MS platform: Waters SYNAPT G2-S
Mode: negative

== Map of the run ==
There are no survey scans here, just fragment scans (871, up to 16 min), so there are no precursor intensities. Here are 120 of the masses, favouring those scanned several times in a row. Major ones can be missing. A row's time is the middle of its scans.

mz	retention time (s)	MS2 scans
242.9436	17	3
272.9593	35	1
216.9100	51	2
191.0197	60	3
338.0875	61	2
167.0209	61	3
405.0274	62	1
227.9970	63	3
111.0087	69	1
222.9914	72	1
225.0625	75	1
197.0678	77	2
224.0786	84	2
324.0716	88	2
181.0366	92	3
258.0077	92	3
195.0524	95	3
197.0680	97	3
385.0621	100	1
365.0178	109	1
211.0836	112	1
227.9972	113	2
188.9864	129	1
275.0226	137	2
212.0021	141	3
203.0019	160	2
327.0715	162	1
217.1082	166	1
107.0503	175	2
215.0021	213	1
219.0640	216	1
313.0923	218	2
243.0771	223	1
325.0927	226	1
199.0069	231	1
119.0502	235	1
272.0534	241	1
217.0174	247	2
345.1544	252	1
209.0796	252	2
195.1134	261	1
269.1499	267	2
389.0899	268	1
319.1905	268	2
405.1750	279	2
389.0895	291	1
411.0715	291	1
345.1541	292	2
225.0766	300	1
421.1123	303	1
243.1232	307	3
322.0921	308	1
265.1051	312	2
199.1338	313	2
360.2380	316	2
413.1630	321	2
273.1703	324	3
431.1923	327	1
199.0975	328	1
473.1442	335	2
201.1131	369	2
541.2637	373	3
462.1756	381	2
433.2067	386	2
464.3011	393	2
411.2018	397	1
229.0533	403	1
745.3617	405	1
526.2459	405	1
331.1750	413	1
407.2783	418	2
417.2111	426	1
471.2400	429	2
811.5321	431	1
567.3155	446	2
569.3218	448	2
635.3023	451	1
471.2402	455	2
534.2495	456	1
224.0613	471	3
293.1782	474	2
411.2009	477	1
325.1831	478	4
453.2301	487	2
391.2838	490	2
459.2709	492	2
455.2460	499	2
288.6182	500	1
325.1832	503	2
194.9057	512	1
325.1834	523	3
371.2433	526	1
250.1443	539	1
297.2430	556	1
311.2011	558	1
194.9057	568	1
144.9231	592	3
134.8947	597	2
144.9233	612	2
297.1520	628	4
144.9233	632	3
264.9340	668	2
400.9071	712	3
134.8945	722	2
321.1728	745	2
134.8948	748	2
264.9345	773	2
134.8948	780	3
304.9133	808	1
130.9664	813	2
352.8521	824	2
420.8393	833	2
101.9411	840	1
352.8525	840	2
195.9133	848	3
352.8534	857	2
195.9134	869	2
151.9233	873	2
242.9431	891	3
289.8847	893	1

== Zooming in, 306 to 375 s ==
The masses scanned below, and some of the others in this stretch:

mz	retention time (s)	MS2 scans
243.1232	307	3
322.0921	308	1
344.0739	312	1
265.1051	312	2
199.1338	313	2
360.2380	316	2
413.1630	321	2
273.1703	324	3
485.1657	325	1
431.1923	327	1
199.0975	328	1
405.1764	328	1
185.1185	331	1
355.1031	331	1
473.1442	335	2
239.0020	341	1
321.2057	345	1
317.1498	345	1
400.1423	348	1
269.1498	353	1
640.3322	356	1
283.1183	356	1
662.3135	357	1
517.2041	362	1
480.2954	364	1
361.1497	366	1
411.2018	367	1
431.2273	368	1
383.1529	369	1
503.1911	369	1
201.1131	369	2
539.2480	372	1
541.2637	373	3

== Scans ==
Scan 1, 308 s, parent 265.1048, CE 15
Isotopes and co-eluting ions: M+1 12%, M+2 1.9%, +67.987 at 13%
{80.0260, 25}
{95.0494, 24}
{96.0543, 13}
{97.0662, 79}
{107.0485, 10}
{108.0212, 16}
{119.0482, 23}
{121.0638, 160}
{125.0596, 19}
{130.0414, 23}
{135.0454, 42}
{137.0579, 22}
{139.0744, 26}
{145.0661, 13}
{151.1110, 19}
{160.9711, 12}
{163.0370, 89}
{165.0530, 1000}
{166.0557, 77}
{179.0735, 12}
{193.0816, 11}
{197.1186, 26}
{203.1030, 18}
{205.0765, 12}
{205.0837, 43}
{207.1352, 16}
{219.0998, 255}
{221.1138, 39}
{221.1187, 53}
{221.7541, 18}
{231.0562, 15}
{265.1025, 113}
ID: Tentative composition C12H18NaO5-. Another ion of the same compound would help confirm this. (p = 0.87).
Peak formulas, by exact mass:
- 265.1025 C12H18NaO5- (precursor)
- 219.0998 C11H16NaO3- (CH2O2 lost)
- 205.0837 C10H14NaO3- (C2H4O2 lost)
- 165.0530 C7H10NaO3-
- 163.0370 C7H8NaO3-
- 135.0454 C8H7O2-
- 121.0638 C6H10NaO-
- 97.0662 C6H9O-

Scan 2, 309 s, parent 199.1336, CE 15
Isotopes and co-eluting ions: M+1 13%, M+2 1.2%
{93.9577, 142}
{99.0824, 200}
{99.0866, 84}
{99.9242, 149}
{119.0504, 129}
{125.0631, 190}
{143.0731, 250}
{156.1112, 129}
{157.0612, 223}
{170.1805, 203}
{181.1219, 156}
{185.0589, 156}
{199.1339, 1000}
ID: Tentative composition C11H19O3-.

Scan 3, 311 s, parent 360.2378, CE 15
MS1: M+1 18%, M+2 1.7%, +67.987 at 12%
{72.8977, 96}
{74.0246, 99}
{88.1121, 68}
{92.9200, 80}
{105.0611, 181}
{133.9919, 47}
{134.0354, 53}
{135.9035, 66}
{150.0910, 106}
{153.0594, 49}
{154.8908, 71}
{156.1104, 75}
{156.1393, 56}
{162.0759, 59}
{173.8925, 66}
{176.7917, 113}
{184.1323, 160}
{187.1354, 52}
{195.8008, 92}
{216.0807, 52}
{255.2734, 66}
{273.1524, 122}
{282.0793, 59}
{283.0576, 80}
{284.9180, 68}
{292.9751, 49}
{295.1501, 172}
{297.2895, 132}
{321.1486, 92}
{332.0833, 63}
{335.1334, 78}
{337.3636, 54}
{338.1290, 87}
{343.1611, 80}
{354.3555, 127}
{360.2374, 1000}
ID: Unknown.

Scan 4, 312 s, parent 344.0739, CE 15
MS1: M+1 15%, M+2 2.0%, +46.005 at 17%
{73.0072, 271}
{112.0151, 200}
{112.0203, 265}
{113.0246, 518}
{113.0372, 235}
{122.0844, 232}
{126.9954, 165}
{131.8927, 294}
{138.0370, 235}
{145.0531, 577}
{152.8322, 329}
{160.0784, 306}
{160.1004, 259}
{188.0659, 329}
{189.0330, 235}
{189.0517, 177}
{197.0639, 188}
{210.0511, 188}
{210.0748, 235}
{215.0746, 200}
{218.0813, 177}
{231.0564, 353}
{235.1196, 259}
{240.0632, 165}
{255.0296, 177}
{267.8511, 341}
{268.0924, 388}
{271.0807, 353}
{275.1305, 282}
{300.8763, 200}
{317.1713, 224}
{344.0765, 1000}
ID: Composition C15H15NNaO7-; not identified further. Another ion of the same compound would help confirm this.

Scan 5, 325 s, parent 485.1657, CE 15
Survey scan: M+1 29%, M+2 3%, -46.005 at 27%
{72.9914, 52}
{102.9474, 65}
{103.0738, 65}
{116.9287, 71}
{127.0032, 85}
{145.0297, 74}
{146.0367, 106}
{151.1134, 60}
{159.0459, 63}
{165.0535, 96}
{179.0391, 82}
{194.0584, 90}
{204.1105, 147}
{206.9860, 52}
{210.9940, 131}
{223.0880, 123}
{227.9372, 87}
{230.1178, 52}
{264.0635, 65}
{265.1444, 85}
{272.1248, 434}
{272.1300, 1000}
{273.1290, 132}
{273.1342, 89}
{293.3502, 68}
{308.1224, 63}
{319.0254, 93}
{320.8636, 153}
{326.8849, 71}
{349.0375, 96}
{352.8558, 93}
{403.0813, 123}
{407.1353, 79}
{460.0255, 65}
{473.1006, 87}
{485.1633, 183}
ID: Tentative composition C22H29O12-. Another ion of the same compound would help confirm this.

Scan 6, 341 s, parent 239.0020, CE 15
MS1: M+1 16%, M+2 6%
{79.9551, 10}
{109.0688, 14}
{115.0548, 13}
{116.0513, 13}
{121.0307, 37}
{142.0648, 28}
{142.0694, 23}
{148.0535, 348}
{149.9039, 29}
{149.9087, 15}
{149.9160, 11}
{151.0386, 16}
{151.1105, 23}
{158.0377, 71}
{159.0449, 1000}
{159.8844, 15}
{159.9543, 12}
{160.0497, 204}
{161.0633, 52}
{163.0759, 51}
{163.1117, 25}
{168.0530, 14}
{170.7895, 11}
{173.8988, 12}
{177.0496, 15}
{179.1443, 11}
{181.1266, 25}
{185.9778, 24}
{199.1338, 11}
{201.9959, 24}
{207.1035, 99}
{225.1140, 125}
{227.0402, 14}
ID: C10H7O5S-; most likely C10H8O5S as [M-H]-. No structure assigned. (p = 0.95). Likely class: Naphthalenes.
Peak formulas, by exact mass:
- 159.0449 C10H7O2- (SO3 lost)

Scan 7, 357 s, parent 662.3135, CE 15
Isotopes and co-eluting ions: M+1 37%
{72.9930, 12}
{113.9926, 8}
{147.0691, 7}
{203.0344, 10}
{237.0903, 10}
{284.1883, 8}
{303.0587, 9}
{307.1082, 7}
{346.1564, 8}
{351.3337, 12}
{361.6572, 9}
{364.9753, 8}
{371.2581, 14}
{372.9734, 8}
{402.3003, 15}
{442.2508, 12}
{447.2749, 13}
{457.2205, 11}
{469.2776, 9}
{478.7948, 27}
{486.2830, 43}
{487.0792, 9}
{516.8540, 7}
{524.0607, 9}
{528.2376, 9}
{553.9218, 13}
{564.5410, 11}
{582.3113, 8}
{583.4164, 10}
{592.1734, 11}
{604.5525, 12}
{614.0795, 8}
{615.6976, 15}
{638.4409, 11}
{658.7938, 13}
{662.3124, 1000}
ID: Precursor loses C6H8O6 to 486.2830.

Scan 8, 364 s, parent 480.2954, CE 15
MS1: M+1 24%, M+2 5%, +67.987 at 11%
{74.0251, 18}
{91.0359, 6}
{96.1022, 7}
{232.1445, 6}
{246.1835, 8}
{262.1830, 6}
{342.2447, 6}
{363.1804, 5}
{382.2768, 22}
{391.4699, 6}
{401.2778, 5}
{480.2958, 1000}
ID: Tentative composition C26H42NO7-. (p = 0.51).
Peak formulas, by exact mass:
- 480.2958 C26H42NO7- (precursor)
- 382.2768 C25H36NO2-
- 363.1804 C20H27O6-
- 342.2447 C22H32NO2-
- 262.1830 C16H24NO2-
- 74.0251 C2H4NO2-
Chance of each structure for C26H43NO7 [M-H]-:
- CC(CCC(=O)NCC(=O)O)C1CCC2C3C(O)CC4C(O)C(O)CCC4(C)C3CC(O)C12C: 26%
- not listed: 74%

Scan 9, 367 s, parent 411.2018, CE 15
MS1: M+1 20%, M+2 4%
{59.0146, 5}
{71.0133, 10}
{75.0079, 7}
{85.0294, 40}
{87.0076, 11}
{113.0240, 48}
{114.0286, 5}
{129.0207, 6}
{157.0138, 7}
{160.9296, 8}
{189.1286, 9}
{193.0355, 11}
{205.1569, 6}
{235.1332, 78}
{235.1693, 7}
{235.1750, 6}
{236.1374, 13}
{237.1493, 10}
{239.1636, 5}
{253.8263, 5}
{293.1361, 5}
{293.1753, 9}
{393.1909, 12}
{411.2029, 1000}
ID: Tentative composition C21H31O8-. This scan alone may not settle the call. (p = 0.80).
Peak formulas, by exact mass:
- 411.2029 C21H31O8- (precursor)
- 393.1909 C21H29O7- (H2O lost)
- 293.1753 C17H25O4-
- 239.1636 C14H23O3-
- 237.1493 C14H21O3-
- 235.1693 C15H23O2-
- 235.1332 C14H19O3-
- 193.0355 C6H9O7-
- 189.1286 C13H17O-
- 157.0138 C6H5O5-
- 113.0240 C5H5O3-
- 87.0076 C3H3O3-
- 85.0294 C4H5O2-
- 75.0079 C2H3O3-
- 71.0133 C3H3O2-
- 59.0146 C2H3O2-

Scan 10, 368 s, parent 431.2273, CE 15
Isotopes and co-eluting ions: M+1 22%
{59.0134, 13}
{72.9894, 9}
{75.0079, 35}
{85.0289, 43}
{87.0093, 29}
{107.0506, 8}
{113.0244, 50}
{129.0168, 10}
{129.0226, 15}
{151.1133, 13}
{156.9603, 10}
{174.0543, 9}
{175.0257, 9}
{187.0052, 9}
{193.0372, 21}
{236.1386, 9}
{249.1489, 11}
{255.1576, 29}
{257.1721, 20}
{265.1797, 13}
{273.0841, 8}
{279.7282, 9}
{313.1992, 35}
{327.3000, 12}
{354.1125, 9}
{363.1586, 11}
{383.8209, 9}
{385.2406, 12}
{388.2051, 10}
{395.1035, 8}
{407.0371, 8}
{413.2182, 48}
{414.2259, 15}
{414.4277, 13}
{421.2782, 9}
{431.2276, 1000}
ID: Tentative composition C21H35O9-. (p = 0.82).
Peak formulas, by exact mass:
- 431.2276 C21H35O9- (precursor)
- 413.2182 C21H33O8- (H2O lost)
- 313.1992 C17H29O5-
- 265.1797 C16H25O3-
- 249.1489 C15H21O3-
- 175.0257 C6H7O6-
- 151.1133 C10H15O-
- 113.0244 C5H5O3-
- 107.0506 C7H7O-
- 87.0093 C3H3O3-
- 85.0289 C4H5O2-
- 75.0079 C2H3O3-
- 59.0134 C2H3O2-

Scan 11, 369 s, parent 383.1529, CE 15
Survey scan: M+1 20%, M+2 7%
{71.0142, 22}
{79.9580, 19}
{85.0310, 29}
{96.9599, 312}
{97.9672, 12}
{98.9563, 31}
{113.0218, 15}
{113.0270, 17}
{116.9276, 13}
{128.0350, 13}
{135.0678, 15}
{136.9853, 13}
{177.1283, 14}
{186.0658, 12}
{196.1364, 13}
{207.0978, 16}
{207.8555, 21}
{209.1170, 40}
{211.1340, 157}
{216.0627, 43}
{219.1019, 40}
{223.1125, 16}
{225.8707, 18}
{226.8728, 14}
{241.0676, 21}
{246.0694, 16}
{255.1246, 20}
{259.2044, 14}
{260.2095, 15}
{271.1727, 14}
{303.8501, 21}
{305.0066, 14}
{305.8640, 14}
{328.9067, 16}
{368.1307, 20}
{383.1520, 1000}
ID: C19H27O6S-; most likely C19H28O6S as [M-H]-. No structure assigned. (p = 0.91). Likely class: Steroids and steroid derivatives. This scan alone may not settle the call.
Peak formulas, by exact mass:
- 383.1520 C19H27O6S- (precursor)
- 259.2044 C18H27O-
- 255.1246 C13H19O5-
- 223.1125 C16H15O-
- 219.1019 C13H15O3-
- 211.1340 C12H19O3-
- 209.1170 C12H17O3-
- 177.1283 C12H17O-
- 96.9599 HO4S-
- 71.0142 C3H3O2-
Chance of each structure for C19H28O6S [M-H]-:
- 3beta-sulfooxy-16alpha-hydroxy-androst-5-en-17-one, CC12CCC3C(CC=C4CC(OS(=O)(=O)O)CCC43C)C1CC(O)C2=O: 20%
- CC12CCC3C(C(O)C=C4CC(OS(=O)(=O)O)CCC43C)C1CCC2=O: 6%
- CC12CCC3C(CC=C4CC(O)(OS(=O)(=O)O)CCC43C)C1CCC2=O: 5%
- 11-ketoetiocholanolone sulfate, CC12CC(=O)C3C(CCC4CC(OS(=O)(=O)O)CCC43C)C1CCC2=O: 5%
- 19-hydroxy-17-oxoandrost-5-en-3-yl sulfuric acid, CC12CCC3C(CC=C4CC(OS(=O)(=O)O)CCC43CO)C1CCC2=O: 4%
- not listed: 60%

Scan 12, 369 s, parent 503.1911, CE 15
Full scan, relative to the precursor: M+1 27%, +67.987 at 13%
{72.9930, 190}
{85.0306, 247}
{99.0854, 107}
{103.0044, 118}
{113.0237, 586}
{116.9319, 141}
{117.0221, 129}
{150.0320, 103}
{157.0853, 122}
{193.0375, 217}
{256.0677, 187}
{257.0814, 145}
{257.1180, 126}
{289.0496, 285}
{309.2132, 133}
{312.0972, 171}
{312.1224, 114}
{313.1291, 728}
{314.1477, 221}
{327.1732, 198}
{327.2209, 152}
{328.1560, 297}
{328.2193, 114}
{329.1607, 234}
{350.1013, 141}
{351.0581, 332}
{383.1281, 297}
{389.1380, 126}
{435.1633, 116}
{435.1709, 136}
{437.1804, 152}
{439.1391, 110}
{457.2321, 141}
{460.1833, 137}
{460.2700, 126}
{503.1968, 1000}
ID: Tentative composition C26H31O10-. This scan alone may not settle the call. (p = 0.78).
Peak formulas, by exact mass:
- 503.1968 C26H31O10- (precursor)
- 439.1391 C24H23O8-
- 437.1804 C22H29O9- (C4H2O lost)
- 435.1633 C22H27O9- (C4H4O lost)
- 389.1380 C24H21O5-
- 383.1281 C25H19O4-
- 329.1607 C16H25O7-
- 327.1732 C24H23O-
- 313.1291 C15H21O7-
- 257.1180 C16H17O3-
- 257.0814 C15H13O4-
- 113.0237 C5H5O3-
- 103.0044 C3H3O4-
- 85.0306 C4H5O2-
- 72.9930 C2HO3-

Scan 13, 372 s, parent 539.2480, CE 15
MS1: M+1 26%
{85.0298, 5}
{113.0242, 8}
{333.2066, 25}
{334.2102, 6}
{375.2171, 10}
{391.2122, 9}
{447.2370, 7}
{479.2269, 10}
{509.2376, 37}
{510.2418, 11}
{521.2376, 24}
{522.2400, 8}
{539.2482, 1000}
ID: Precursor loses H2O to 521.2376, CH2O to 509.2376, C2H4O2 to 479.2269.

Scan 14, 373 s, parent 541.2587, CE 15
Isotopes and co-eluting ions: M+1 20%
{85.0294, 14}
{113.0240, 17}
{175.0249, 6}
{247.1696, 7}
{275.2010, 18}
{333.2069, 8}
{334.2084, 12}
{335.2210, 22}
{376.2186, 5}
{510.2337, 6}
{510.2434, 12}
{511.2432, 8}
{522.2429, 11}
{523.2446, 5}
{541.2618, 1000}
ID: Formula candidates: C22H41N2O13-, score 0.16.

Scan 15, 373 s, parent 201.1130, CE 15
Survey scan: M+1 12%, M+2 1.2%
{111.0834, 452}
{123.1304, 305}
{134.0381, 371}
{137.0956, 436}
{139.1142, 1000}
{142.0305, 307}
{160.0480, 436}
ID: Composition C10H17O4-; not identified further. This scan alone may not settle the call. Much of the strong signal is not assigned to this ion.

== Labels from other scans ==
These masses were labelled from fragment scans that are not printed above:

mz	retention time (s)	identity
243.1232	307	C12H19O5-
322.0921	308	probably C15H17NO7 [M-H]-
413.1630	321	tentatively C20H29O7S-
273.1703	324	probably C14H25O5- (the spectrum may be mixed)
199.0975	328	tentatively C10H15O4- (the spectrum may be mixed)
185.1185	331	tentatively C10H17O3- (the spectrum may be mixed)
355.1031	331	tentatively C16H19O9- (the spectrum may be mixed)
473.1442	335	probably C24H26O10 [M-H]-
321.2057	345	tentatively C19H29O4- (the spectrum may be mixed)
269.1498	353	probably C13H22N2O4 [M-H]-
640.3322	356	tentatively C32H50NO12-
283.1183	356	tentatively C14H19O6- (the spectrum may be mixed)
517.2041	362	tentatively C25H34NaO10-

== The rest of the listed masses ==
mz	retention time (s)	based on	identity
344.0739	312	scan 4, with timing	probably [M+Na-2H]- of the molecule that gives 322.0921 (C15H17NO7)
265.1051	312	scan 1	tentatively C12H18NaO5-
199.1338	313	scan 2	tentatively C11H19O3-
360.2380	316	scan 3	not assigned
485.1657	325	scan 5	tentatively C22H29O12-
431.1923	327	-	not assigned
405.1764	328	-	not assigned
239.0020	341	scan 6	probably C10H8O5S [M-H]-
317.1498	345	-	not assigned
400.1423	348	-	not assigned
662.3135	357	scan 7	not assigned
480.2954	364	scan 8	tentatively C26H42NO7-
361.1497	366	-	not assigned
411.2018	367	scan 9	tentatively C21H31O8-
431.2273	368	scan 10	tentatively C21H35O9-
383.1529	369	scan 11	probably C19H28O6S [M-H]-
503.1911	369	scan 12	tentatively C26H31O10-
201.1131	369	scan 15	probably C10H17O4- (the spectrum may be mixed)
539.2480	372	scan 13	not assigned
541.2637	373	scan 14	not assigned

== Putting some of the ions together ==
- At 308 s, 2 masses probably come from one molecule, C15H17NO7: 322.0921 [M-H]- and 344.0739 [M+Na-2H]-.